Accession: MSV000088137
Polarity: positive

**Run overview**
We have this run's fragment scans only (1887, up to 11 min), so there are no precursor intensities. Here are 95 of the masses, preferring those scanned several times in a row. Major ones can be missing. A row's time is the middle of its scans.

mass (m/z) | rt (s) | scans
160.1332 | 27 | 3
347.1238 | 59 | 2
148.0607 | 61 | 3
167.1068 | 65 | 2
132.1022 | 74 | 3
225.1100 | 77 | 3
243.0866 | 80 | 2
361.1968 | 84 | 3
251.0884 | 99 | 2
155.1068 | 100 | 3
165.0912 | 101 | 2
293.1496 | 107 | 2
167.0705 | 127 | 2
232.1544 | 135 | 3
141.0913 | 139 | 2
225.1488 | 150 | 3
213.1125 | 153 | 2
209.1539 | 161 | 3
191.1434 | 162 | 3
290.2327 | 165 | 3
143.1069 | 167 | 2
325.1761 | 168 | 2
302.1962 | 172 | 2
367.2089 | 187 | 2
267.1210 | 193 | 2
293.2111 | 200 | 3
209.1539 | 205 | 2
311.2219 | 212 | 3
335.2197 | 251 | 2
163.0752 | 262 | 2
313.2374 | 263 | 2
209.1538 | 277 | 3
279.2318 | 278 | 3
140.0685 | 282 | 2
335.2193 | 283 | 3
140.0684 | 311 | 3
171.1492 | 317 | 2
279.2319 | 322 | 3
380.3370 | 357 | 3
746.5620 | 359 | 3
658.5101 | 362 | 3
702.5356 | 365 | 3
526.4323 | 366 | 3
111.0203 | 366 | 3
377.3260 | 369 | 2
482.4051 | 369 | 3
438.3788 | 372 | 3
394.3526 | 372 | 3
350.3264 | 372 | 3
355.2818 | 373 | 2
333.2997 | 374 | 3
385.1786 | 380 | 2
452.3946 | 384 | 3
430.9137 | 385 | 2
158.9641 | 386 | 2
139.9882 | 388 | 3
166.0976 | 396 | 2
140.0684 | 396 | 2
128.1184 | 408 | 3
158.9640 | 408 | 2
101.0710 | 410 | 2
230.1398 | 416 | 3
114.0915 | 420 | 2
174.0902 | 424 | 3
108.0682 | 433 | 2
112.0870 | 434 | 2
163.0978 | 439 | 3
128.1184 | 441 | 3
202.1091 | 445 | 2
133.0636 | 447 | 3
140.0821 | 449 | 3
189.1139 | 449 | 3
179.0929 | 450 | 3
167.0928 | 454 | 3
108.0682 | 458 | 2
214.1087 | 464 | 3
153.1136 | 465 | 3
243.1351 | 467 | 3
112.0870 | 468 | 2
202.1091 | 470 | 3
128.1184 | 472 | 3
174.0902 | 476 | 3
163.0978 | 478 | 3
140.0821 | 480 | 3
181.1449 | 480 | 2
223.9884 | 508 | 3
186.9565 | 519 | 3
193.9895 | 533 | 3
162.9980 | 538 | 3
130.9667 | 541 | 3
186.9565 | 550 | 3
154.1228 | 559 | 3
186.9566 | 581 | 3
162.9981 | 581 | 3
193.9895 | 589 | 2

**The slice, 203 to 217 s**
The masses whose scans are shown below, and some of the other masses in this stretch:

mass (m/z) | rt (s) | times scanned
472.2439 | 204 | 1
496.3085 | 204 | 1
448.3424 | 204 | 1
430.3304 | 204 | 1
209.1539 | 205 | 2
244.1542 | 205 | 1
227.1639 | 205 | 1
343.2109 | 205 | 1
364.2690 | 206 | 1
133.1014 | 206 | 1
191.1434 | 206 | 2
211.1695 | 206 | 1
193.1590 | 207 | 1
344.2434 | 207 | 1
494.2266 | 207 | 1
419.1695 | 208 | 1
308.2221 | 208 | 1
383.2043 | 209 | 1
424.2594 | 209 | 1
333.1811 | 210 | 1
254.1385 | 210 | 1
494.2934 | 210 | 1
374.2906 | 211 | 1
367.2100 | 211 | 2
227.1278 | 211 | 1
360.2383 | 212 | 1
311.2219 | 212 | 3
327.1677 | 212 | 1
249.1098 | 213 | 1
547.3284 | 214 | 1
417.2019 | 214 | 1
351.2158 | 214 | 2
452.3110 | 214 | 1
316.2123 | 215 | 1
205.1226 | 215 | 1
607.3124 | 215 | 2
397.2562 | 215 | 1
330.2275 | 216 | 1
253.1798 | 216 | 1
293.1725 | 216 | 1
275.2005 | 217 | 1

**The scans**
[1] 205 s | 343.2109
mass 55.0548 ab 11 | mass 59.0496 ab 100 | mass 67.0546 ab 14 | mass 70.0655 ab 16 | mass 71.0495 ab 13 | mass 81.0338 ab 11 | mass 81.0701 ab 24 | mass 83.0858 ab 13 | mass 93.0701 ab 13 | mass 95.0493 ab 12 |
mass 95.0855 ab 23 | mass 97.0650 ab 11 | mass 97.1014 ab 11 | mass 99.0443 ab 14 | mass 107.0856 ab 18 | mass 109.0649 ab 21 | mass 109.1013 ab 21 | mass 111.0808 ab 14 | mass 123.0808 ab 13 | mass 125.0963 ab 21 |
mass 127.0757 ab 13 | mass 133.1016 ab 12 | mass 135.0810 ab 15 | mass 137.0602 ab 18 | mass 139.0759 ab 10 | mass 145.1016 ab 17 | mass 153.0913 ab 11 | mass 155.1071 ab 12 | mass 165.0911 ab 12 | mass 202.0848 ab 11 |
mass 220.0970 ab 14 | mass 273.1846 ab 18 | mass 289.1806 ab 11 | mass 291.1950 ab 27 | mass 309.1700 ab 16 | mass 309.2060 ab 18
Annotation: Precursor loses 3 H2O to 289.1806. Fragments with one fitting formula: 155.1071 C9H15O2+, 145.1016 C11H13+, 139.0759 C8H11O2+, 137.0602 C8H9O2+, 135.0810 C9H11O+, 133.1016 C10H13+, 127.0757 C7H11O2+, 125.0963 C8H13O+, 123.0808 C8H11O+, 111.0808 C7H11O+, 109.1013 C8H13+, 109.0649 C7H9O+, 107.0856 C8H11+, 99.0443 C5H7O2+, 97.1014 C7H13+, 97.0650 C6H9O+, 95.0855 C7H11+, 95.0493 C6H7O+, 93.0701 C7H9+, 83.0858 C6H11+, 81.0701 C6H9+, 81.0338 C5H5O+, 71.0495 C4H7O+, 70.0655 C4H8N+, 67.0546 C5H7+, 59.0496 C3H7O+, 55.0548 C4H7+. No formula scored well. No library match.

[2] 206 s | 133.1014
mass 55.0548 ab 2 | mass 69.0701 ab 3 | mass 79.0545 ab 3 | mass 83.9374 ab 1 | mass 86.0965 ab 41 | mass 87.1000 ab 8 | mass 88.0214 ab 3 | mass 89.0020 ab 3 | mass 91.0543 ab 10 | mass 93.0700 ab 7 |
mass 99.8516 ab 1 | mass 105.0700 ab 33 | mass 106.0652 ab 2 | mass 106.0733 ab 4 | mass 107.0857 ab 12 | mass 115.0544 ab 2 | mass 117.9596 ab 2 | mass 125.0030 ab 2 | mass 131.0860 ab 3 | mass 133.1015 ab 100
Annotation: Precursor loses C2H4 to 105.0700, C3H6 to 91.0543. Fragments with one fitting formula: 131.0860 C10H11+, 107.0857 C8H11+, 105.0700 C8H9+, 93.0700 C7H9+, 91.0543 C7H7+, 79.0545 C6H7+, 55.0548 C4H7+. No formula scored well. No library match.

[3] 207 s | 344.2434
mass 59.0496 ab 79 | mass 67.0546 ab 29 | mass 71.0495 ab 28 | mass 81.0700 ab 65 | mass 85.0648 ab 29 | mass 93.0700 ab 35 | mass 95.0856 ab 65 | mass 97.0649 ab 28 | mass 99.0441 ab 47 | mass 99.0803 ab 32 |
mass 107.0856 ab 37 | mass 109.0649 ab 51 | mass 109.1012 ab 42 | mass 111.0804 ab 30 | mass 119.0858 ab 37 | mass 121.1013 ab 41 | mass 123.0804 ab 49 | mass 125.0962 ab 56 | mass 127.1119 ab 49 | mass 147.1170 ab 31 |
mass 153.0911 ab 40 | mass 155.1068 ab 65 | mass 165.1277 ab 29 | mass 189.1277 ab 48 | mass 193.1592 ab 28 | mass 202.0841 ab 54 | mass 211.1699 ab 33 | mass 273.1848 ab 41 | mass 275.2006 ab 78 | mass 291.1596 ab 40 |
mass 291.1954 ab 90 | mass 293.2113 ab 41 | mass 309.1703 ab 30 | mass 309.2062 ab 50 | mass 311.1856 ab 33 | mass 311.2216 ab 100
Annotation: C18H34NO5+; most likely C18H30O5 as [M+NH4]+. No structure assigned. Estimated probability 0.92.
Assigned peaks:
  59.0496 C3H7O+
  67.0546 C5H7+
  71.0495 C4H7O+
  81.0700 C6H9+
  85.0648 C5H9O+
  93.0700 C7H9+
  95.0856 C7H11+
  97.0649 C6H9O+
  99.0441 C5H7O2+
  99.0803 C6H11O+
  107.0856 C8H11+
  109.0649 C7H9O+
  109.1012 C8H13+
  111.0804 C7H11O+
  119.0858 C9H11+
  121.1013 C9H13+
  123.0804 C8H11O+
  125.0962 C8H13O+
  127.1119 C8H15O+
  147.1170 C11H15+
  153.0911 C9H13O2+ (C9H21NO3 lost)
  155.1068 C9H15O2+ (C9H19NO3 lost)
  165.1277 C11H17O+ (C7H17NO4 lost)
  189.1277 C13H17O+
  193.1592 C13H21O+ (C5H13NO4 lost)
  211.1699 C13H23O2+ (C5H11NO3 lost)
  273.1848 C18H25O2+
  291.1954 C18H27O3+ (2 H2O + NH3 lost)
  309.2062 C18H29O4+ (H2O + NH3 lost)

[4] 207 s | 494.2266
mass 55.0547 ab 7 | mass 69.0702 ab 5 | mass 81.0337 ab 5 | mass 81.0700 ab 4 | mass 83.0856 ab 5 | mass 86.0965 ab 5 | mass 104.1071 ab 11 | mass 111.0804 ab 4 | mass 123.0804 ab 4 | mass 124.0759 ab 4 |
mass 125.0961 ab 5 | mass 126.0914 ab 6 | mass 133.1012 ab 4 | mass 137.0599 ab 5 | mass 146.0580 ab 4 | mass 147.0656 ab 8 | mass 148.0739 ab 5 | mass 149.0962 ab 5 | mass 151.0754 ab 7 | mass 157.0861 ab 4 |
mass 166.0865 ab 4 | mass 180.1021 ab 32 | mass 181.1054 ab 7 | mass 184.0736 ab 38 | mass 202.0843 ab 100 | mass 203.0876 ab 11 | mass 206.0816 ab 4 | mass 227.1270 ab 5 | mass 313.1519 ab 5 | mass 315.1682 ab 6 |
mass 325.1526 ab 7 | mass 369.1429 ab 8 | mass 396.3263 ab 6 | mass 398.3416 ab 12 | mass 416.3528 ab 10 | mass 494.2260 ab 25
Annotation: Fragments with one fitting formula: 149.0962 C10H13O+, 126.0914 C7H12NO+, 104.1071 C5H14NO+, 81.0337 C5H5O+, 55.0547 C4H7+. No formula scored well. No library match.

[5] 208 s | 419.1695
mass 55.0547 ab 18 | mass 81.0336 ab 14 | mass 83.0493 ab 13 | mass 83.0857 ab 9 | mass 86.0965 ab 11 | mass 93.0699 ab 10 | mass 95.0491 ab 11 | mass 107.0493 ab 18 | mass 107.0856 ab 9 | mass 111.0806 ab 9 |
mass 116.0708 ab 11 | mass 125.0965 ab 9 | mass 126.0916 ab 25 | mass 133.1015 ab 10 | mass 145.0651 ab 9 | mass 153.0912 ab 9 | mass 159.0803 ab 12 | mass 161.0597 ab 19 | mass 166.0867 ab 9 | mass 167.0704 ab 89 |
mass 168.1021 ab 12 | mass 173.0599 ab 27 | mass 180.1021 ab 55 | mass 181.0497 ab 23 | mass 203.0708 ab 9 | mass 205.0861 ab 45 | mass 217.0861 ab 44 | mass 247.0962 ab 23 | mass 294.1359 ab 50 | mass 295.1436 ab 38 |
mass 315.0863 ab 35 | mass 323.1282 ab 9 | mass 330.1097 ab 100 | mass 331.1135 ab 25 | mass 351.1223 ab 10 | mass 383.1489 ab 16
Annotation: Precursor loses 2 H2O to 383.1489. Fragments with one fitting formula: 133.1015 C10H13+, 126.0916 C7H12NO+, 125.0965 C8H13O+, 116.0708 C5H10NO2+, 111.0806 C7H11O+, 107.0856 C8H11+, 107.0493 C7H7O+, 95.0491 C6H7O+, 93.0699 C7H9+, 86.0965 C5H12N+, 83.0857 C6H11+, 83.0493 C5H7O+, 81.0336 C5H5O+, 55.0547 C4H7+. No formula scored well. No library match.

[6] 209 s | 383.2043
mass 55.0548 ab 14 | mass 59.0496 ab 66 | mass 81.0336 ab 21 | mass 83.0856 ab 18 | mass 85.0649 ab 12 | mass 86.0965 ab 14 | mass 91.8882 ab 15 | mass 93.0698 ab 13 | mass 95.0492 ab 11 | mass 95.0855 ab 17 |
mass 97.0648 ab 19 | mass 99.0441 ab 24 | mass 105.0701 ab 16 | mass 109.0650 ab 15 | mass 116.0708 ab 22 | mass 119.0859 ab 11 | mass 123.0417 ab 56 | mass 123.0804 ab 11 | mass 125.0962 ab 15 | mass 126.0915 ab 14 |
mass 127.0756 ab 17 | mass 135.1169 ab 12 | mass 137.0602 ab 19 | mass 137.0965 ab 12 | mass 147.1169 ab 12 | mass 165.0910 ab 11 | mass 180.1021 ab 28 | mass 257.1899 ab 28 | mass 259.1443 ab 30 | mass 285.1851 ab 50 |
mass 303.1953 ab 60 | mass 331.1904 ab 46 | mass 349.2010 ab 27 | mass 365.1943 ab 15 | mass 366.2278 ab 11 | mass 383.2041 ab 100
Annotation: Precursor loses H2O to 365.1943. Fragments with one fitting formula: 147.1169 C11H15+, 137.0965 C9H13O+, 137.0602 C8H9O2+, 135.1169 C10H15+, 127.0756 C7H11O2+, 126.0915 C7H12NO+, 125.0962 C8H13O+, 123.0804 C8H11O+, 119.0859 C9H11+, 116.0708 C5H10NO2+, 109.0650 C7H9O+, 105.0701 C8H9+, 99.0441 C5H7O2+, 97.0648 C6H9O+, 95.0855 C7H11+, 95.0492 C6H7O+, 93.0698 C7H9+, 86.0965 C5H12N+, 85.0649 C5H9O+, 83.0856 C6H11+, 81.0336 C5H5O+, 59.0496 C3H7O+, 55.0548 C4H7+. No formula scored well. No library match.

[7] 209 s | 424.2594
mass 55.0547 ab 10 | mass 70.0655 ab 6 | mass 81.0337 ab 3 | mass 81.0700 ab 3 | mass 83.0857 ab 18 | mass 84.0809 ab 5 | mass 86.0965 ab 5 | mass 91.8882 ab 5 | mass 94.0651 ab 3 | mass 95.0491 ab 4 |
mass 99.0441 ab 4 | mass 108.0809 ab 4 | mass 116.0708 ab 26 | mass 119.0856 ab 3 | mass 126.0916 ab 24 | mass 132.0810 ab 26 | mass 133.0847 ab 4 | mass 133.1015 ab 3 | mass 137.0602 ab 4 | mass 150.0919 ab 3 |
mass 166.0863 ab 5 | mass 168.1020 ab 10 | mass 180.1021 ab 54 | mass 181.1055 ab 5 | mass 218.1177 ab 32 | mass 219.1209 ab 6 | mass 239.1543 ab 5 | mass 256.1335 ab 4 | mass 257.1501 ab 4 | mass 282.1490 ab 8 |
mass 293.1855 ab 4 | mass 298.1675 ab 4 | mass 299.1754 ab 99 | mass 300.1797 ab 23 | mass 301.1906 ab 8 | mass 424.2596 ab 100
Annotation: Best ion formula, uncertain: C25H34N3O3+. Estimated probability 0.51.
Assigned peaks:
  55.0547 C4H7+
  70.0655 C4H8N+
  83.0857 C6H11+
  84.0809 C5H10N+
  86.0965 C5H12N+
  95.0491 C6H7O+
  108.0809 C7H10N+
  116.0708 C5H10NO2+
  126.0916 C7H12NO+
  132.0810 C9H10N+
  166.0863 C9H12NO2+
  168.1020 C9H14NO2+
  180.1021 C10H14NO2+
  218.1177 C13H16NO2+
  239.1543 C16H19N2+ (C9H15NO3 lost)
  282.1490 C18H20NO2+ (C7H14N2O lost)
  293.1855 C16H25N2O3+ (C9H9N lost)
  299.1754 C18H23N2O2+ (C7H11NO lost)
  301.1906 C18H25N2O2+ (C7H9NO lost)
  424.2596 precursor

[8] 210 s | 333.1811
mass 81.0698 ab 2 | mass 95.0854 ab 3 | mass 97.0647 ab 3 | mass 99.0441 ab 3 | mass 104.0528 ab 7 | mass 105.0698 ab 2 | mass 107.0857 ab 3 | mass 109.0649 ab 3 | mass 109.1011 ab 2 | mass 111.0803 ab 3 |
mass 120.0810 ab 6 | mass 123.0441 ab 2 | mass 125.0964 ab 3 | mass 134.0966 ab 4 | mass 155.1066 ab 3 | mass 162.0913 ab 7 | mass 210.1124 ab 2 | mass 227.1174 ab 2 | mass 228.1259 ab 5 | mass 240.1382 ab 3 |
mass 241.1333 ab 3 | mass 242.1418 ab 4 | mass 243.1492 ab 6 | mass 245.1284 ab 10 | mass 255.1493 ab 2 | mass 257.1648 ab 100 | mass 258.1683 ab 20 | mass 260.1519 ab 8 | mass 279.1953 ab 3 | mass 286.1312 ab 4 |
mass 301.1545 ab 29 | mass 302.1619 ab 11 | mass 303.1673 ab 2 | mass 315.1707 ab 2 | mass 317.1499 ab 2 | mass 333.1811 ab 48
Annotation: C18H25N2O4+; most likely C18H24N2O4 as [M+H]+. No structure assigned. Estimated probability 0.96.
Assigned peaks:
  120.0810 C8H10N+
  162.0913 C10H12NO+ (C8H13NO3 lost)
  243.1492 C15H19N2O+ (C3H6O3 lost)
  245.1284 C14H17N2O2+ (C4H8O2 lost)
  257.1648 C16H21N2O+ (C2H4O3 lost)
  301.1545 C17H21N2O3+ (CH4O lost)
  302.1619 C17H22N2O3+•
  333.1811 precursor

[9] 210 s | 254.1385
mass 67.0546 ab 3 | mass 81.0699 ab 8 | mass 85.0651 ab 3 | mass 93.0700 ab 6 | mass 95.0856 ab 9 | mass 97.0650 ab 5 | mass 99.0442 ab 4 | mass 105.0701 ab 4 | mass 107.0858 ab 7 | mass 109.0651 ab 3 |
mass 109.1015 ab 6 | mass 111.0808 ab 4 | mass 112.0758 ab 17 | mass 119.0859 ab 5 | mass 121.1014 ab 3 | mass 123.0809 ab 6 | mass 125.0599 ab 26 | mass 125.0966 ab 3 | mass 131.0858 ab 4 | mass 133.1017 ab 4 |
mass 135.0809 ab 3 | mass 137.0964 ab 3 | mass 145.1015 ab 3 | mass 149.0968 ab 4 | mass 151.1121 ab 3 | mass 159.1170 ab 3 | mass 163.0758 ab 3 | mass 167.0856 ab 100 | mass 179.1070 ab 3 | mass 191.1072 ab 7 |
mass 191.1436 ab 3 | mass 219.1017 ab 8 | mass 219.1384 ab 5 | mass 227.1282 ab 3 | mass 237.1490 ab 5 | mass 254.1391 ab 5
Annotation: C13H20NO4+; most likely C13H16O4 as [M+NH4]+. No structure assigned.

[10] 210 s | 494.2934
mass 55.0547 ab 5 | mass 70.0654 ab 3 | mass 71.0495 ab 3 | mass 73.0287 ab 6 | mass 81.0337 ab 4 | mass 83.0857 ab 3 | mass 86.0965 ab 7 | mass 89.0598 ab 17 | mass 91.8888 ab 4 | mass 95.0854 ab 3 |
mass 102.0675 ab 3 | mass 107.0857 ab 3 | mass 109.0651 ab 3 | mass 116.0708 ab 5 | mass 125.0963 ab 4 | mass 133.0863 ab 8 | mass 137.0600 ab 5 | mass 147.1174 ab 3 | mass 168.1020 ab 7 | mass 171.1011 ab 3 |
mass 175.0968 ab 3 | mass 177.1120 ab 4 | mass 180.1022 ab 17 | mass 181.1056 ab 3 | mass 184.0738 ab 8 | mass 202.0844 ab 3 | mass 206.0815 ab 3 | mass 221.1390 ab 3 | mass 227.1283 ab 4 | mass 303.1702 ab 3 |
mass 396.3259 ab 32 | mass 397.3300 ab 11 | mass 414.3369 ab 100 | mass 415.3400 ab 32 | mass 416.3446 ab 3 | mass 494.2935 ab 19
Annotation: C27H44NO5S+; most likely C27H43NO5S as [M+H]+. No structure assigned. Estimated probability 0.71.
Assigned peaks:
  55.0547 C4H7+
  73.0287 C3H5O2+
  81.0337 C5H5O+
  86.0965 C5H12N+
  116.0708 C5H10NO2+
  125.0963 C8H13O+
  137.0600 C8H9O2+
  168.1020 C9H14NO2+
  180.1022 C10H14NO2+
  396.3259 C27H42NO+ (H2O4S lost)
  414.3369 C27H44NO2+ (SO3 lost)
  494.2935 precursor

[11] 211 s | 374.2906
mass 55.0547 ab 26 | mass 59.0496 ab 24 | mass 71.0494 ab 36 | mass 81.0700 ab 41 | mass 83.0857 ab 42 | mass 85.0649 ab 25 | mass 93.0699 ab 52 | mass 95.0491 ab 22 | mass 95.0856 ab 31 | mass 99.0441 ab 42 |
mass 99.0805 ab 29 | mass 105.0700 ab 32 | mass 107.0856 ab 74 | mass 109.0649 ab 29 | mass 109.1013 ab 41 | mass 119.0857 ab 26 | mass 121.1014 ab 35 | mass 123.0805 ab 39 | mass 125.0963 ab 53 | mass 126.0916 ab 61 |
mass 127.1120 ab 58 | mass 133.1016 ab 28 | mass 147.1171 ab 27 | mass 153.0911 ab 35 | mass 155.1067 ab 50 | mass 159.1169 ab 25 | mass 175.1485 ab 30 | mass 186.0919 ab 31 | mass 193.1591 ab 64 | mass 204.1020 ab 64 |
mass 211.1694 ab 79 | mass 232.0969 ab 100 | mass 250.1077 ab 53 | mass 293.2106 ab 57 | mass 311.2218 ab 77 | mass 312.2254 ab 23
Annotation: Best ion formula, uncertain: C20H40NO5+. Estimated probability 0.54.
Assigned peaks:
  55.0547 C4H7+
  59.0496 C3H7O+
  71.0494 C4H7O+
  81.0700 C6H9+
  83.0857 C6H11+
  85.0649 C5H9O+
  93.0699 C7H9+
  95.0491 C6H7O+
  95.0856 C7H11+
  99.0441 C5H7O2+
  99.0805 C6H11O+
  105.0700 C8H9+
  107.0856 C8H11+
  109.0649 C7H9O+
  109.1013 C8H13+
  119.0857 C9H11+
  121.1014 C9H13+
  123.0805 C8H11O+
  125.0963 C8H13O+
  127.1120 C8H15O+
  133.1016 C10H13+
  147.1171 C11H15+
  153.0911 C9H13O2+
  155.1067 C9H15O2+
  159.1169 C12H15+
  175.1485 C13H19+
  193.1591 C13H21O+
  211.1694 C13H23O2+ (C7H17NO3 lost)
  293.2106 C18H29O3+
  311.2218 C18H31O4+

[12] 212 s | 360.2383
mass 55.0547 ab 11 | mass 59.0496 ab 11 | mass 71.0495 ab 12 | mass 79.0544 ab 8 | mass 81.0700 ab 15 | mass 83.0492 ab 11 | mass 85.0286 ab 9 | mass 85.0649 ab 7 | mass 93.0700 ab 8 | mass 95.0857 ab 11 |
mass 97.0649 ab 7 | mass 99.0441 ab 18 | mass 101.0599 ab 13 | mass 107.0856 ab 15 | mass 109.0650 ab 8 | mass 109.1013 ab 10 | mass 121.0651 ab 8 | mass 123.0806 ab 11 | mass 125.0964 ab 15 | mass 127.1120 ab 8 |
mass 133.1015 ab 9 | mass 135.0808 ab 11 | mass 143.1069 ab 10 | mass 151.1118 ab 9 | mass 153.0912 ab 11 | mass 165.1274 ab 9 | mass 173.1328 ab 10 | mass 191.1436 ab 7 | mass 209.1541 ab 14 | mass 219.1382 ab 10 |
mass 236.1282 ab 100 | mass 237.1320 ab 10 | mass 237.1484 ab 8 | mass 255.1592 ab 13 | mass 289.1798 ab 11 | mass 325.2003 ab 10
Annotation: C18H34NO6+; most likely C18H30O6 as [M+NH4]+. No structure assigned. Estimated probability 0.83.
Assigned peaks:
  55.0547 C4H7+
  59.0496 C3H7O+
  71.0495 C4H7O+
  79.0544 C6H7+
  81.0700 C6H9+
  83.0492 C5H7O+
  85.0286 C4H5O2+
  85.0649 C5H9O+
  93.0700 C7H9+
  95.0857 C7H11+
  97.0649 C6H9O+
  99.0441 C5H7O2+
  101.0599 C5H9O2+
  107.0856 C8H11+
  109.0650 C7H9O+
  109.1013 C8H13+
  121.0651 C8H9O+
  123.0806 C8H11O+
  125.0964 C8H13O+
  127.1120 C8H15O+
  133.1015 C10H13+
  135.0808 C9H11O+
  143.1069 C8H15O2+
  151.1118 C10H15O+
  153.0912 C9H13O2+
  165.1274 C11H17O+ (C7H17NO5 lost)
  173.1328 C13H17+
  191.1436 C13H19O+
  209.1541 C13H21O2+ (C5H13NO4 lost)
  255.1592 C14H23O4+ (C4H11NO2 lost)
  289.1798 C18H25O3+
  325.2003 C18H29O5+ (H2O + NH3 lost)

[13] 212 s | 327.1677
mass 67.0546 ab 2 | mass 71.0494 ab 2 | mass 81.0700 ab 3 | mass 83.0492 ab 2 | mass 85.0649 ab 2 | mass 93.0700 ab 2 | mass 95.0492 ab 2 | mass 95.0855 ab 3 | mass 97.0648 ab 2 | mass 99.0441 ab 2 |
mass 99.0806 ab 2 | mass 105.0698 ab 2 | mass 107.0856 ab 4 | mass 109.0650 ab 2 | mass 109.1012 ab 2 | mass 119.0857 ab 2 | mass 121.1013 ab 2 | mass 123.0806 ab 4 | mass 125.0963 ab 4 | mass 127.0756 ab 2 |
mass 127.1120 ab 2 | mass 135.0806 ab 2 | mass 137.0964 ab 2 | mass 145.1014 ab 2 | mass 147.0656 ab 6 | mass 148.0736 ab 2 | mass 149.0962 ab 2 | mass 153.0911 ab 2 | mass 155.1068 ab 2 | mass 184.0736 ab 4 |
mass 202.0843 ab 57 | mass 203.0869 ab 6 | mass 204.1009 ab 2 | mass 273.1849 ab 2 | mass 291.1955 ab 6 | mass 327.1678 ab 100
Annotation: Fragments with one fitting formula: 125.0963 C8H13O+, 123.0806 C8H11O+, 107.0856 C8H11+, 95.0855 C7H11+, 81.0700 C6H9+. No formula scored well. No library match.

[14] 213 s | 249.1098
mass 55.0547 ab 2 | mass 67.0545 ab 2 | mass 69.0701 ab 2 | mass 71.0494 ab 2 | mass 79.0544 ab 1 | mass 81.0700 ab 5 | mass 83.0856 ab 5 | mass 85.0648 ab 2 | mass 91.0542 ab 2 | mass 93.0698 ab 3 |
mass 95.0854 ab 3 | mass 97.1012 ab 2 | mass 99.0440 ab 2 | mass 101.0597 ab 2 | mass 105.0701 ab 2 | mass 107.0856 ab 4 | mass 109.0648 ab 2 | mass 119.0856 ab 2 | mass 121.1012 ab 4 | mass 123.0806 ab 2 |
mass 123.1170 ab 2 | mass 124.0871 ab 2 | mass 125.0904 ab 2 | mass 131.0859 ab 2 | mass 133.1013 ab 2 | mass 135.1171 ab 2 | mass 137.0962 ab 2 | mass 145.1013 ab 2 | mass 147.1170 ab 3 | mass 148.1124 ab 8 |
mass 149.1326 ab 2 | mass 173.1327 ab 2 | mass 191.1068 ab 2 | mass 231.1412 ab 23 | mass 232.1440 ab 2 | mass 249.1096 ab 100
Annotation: C12H18NaO4+; most likely C12H18O4 as [M+Na]+. No structure assigned.

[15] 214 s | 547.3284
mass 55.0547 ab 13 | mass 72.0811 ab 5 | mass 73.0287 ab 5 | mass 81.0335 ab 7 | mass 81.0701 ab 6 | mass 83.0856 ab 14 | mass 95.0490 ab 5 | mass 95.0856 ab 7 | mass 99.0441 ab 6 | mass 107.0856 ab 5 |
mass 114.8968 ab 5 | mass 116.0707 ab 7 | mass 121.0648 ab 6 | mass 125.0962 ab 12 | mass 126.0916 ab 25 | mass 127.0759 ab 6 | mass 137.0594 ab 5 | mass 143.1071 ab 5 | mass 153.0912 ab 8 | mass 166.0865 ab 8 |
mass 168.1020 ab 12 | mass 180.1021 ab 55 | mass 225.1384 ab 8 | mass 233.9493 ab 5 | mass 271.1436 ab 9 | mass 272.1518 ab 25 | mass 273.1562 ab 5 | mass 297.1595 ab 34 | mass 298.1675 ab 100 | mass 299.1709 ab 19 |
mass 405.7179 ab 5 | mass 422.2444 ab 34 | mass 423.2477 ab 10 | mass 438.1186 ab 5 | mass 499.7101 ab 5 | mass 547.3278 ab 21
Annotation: Best ion formula, uncertain: C32H43N4O4+. This scan alone may not settle the call. Estimated probability 0.73.
Assigned peaks:
  55.0547 C4H7+
  72.0811 C4H10N+
  73.0287 C3H5O2+
  81.0335 C5H5O+
  81.0701 C6H9+
  83.0856 C6H11+
  95.0490 C6H7O+
  95.0856 C7H11+
  99.0441 C5H7O2+
  107.0856 C8H11+
  116.0707 C5H10NO2+
  121.0648 C8H9O+
  125.0962 C8H13O+
  126.0916 C7H12NO+
  127.0759 C7H11O2+
  137.0594 C8H9O2+
  143.1071 C8H15O2+
  153.0912 C9H13O2+
  166.0865 C9H12NO2+
  168.1020 C9H14NO2+
  180.1021 C10H14NO2+
  225.1384 C15H17N2+
  271.1436 C16H19N2O2+
  272.1518 C16H20N2O2+•
  297.1595 C18H21N2O2+
  298.1675 C18H22N2O2+•
  422.2444 C25H32N3O3+ (C7H11NO lost)
  547.3278 precursor

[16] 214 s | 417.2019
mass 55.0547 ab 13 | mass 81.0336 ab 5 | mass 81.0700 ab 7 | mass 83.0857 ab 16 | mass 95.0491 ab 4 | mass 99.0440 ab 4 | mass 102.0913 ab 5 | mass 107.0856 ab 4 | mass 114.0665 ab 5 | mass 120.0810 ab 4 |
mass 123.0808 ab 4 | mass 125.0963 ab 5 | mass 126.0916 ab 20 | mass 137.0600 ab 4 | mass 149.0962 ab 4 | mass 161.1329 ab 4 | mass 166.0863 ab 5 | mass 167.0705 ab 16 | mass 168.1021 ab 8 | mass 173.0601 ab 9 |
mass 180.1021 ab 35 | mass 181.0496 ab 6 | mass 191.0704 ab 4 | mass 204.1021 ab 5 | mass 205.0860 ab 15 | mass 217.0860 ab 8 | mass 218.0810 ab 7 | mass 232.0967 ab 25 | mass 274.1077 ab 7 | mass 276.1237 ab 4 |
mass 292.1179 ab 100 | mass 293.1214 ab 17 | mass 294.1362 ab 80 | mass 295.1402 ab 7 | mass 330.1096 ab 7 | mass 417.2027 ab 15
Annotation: Best ion formula, uncertain: C22H29N2O6+. This scan alone may not settle the call. Estimated probability 0.65.
Assigned peaks:
  55.0547 C4H7+
  81.0336 C5H5O+
  81.0700 C6H9+
  83.0857 C6H11+
  95.0491 C6H7O+
  99.0440 C5H7O2+
  102.0913 C5H12NO+
  125.0963 C8H13O+
  126.0916 C7H12NO+
  137.0600 C8H9O2+
  149.0962 C10H13O+
  161.1329 C12H17+
  166.0863 C9H12NO2+
  167.0705 C9H11O3+
  168.1021 C9H14NO2+
  173.0601 C11H9O2+
  180.1021 C10H14NO2+
  181.0496 C9H9O4+
  191.0704 C11H11O3+
  204.1021 C12H14NO2+
  205.0860 C12H13O3+
  217.0860 C13H13O3+
  218.0810 C12H12NO3+ (C10H17NO3 lost)
  232.0967 C13H14NO3+ (C9H15NO3 lost)
  274.1077 C15H16NO4+ (C7H13NO2 lost)
  276.1237 C15H18NO4+ (C7H11NO2 lost)
  292.1179 C15H18NO5+ (C7H11NO lost)
  294.1362 C18H18N2O2+•
  417.2027 precursor

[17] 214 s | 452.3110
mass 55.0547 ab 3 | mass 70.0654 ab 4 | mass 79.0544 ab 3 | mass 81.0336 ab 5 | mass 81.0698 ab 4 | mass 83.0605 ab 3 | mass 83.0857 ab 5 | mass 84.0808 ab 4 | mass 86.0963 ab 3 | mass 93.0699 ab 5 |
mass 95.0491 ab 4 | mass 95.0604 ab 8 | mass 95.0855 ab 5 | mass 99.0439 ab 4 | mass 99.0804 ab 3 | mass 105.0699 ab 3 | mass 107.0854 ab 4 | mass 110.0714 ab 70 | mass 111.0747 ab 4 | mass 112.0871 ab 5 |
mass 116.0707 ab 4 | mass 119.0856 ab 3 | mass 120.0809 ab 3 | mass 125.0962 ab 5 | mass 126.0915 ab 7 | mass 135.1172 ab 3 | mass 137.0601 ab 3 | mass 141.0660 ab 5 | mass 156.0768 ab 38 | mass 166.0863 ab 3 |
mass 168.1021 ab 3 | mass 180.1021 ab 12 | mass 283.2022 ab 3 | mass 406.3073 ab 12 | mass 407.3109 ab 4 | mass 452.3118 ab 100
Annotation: C24H42N3O5+; most likely C24H41N3O5 as [M+H]+. No structure assigned. Estimated probability 0.81.
Assigned peaks:
  55.0547 C4H7+
  70.0654 C4H8N+
  79.0544 C6H7+
  81.0336 C5H5O+
  81.0698 C6H9+
  83.0605 C4H7N2+
  83.0857 C6H11+
  84.0808 C5H10N+
  93.0699 C7H9+
  95.0491 C6H7O+
  95.0604 C5H7N2+
  95.0855 C7H11+
  99.0439 C5H7O2+
  99.0804 C6H11O+
  107.0854 C8H11+
  110.0714 C5H8N3+
  112.0871 C5H10N3+
  116.0707 C5H10NO2+
  119.0856 C9H11+
  120.0809 C8H10N+
  125.0962 C8H13O+
  126.0915 C7H12NO+
  135.1172 C10H15+
  137.0601 C8H9O2+
  141.0660 C6H9N2O2+
  156.0768 C6H10N3O2+
  166.0863 C9H12NO2+
  168.1021 C9H14NO2+
  180.1021 C10H14NO2+
  406.3073 C23H40N3O3+ (CH2O2 lost)
  452.3118 precursor
Possible structures for C24H41N3O5 [M+H]+ (probability):
  O=C(CCCCCCCC1OC1CCCCCCCCO)NC(Cc1cnc[nH]1)C(=O)O (in silico): 0.08
  O=C(O)CCCCCCCCCCCCCCCCC(=O)NC(Cc1cnc[nH]1)C(=O)O (in silico): 0.08
  something else: 0.84

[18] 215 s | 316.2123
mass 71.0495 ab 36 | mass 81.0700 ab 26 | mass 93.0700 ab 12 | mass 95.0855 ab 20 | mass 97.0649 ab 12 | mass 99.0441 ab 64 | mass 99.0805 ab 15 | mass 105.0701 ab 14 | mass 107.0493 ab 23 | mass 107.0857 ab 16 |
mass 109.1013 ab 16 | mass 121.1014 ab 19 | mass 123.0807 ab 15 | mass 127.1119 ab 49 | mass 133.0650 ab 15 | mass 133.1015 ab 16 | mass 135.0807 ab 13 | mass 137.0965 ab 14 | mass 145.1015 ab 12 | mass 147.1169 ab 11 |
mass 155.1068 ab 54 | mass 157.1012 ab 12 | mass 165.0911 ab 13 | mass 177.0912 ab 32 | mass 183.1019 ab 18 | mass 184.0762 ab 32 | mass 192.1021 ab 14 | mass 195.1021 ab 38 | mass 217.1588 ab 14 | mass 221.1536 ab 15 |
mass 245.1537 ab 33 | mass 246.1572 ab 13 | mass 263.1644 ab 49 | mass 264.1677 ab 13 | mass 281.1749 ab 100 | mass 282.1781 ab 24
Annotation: Precursor loses H2O + NH3 to 281.1749. Fragments with one fitting formula: 155.1068 C9H15O2+, 137.0965 C9H13O+, 127.1119 C8H15O+, 123.0807 C8H11O+, 121.1014 C9H13+, 109.1013 C8H13+, 107.0857 C8H11+, 107.0493 C7H7O+, 105.0701 C8H9+, 99.0805 C6H11O+, 99.0441 C5H7O2+, 97.0649 C6H9O+, 95.0855 C7H11+, 93.0700 C7H9+, 81.0700 C6H9+, 71.0495 C4H7O+. Tentative formulas, best first: C16H30NO5+ 0.42. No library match.

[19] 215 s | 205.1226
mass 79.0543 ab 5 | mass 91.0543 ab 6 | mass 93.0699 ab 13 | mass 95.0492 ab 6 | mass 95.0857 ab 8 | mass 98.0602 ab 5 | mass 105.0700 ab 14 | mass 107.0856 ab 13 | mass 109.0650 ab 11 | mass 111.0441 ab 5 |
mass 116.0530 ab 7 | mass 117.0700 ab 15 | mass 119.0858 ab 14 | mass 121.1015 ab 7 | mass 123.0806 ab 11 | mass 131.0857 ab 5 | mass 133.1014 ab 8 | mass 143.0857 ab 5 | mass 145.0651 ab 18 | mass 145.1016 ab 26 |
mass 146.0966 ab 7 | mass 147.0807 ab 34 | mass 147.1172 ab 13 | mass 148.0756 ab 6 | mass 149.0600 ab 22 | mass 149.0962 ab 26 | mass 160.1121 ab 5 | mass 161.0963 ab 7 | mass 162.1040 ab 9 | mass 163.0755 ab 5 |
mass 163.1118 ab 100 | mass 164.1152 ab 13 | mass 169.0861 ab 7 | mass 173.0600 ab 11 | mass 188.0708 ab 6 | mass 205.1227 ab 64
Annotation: The ion is C13H17O2+. Estimated probability 1.00.
Assigned peaks:
  79.0543 C6H7+ (C7H10O2 lost)
  91.0543 C7H7+ (C6H10O2 lost)
  93.0699 C7H9+ (C6H8O2 lost)
  95.0492 C6H7O+ (C7H10O lost)
  95.0857 C7H11+ (C6H6O2 lost)
  105.0700 C8H9+ (C5H8O2 lost)
  107.0856 C8H11+ (C5H6O2 lost)
  109.0650 C7H9O+ (C6H8O lost)
  111.0441 C6H7O2+ (C7H10 lost)
  117.0700 C9H9+ (C4H8O2 lost)
  119.0858 C9H11+ (C4H6O2 lost)
  121.1015 C9H13+ (C4H4O2 lost)
  123.0806 C8H11O+ (C5H6O lost)
  131.0857 C10H11+ (C3H6O2 lost)
  133.1014 C10H13+ (C3H4O2 lost)
  143.0857 C11H11+ (C2H6O2 lost)
  145.0651 C10H9O+ (C3H8O lost)
  145.1016 C11H13+ (C2H4O2 lost)
  147.0807 C10H11O+ (C3H6O lost)
  147.1172 C11H15+ (C2H2O2 lost)
  149.0600 C9H9O2+ (C4H8 lost)
  149.0962 C10H13O+ (C3H4O lost)
  161.0963 C11H13O+ (C2H4O lost)
  163.0755 C10H11O2+ (C3H6 lost)
  163.1118 C11H15O+ (C2H2O lost)
  205.1227 precursor

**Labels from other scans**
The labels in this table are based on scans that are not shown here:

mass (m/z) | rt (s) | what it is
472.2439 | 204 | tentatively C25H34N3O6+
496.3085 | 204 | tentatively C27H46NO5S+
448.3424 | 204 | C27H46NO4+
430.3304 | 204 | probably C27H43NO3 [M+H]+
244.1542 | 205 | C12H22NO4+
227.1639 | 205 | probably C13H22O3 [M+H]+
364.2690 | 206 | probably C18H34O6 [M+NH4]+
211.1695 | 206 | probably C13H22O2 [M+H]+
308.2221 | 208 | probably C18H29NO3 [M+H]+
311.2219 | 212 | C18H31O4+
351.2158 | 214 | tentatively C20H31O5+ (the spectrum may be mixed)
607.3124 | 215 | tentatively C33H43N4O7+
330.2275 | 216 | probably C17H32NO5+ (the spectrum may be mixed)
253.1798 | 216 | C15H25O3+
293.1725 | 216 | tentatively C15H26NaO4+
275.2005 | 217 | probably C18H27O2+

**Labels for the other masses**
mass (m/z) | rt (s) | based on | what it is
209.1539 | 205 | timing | probably [M+H-H2O]+ of the molecule that gives 227.1639 (C13H22O3)
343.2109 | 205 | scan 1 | unknown
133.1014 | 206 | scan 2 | unknown
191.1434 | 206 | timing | probably [M+H-2H2O]+ of the molecule that gives 227.1639 (C13H22O3)
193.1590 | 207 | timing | probably [M+H-H2O]+ of the molecule that gives 211.1695 (C13H22O2)
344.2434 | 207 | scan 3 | probably C18H30O5 [M+NH4]+
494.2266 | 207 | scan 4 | unknown
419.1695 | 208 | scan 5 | unknown
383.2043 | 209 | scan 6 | unknown
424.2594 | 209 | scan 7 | tentatively C25H34N3O3+
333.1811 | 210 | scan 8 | probably C18H24N2O4 [M+H]+
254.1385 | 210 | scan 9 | probably C13H16O4 [M+NH4]+
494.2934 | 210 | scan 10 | probably C27H43NO5S [M+H]+
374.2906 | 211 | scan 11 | tentatively C20H40NO5+
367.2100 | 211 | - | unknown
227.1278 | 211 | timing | probably [M+H]+ of the molecule that gives 249.1098 (C12H18O4)
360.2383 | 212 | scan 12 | probably C18H30O6 [M+NH4]+
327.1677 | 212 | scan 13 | unknown
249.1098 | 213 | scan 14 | probably C12H18O4 [M+Na]+
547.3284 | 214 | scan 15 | tentatively C32H43N4O4+
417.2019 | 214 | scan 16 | tentatively C22H29N2O6+
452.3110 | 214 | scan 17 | probably C24H41N3O5 [M+H]+
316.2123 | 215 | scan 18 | unknown
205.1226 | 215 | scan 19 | C13H17O2+
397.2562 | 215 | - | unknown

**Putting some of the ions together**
- At 205 s, 3 masses probably come from one molecule, C13H22O3: 227.1639 [M+H]+, 209.1539 [M+H-H2O]+ and 191.1434 [M+H-2H2O]+.
- At 206 s, 2 masses probably come from one molecule, C13H22O2: 211.1695 [M+H]+ and 193.1590 [M+H-H2O]+.
- At 213 s, 2 masses probably come from one molecule, C12H18O4: 249.1098 [M+Na]+ and 227.1278 [M+H]+.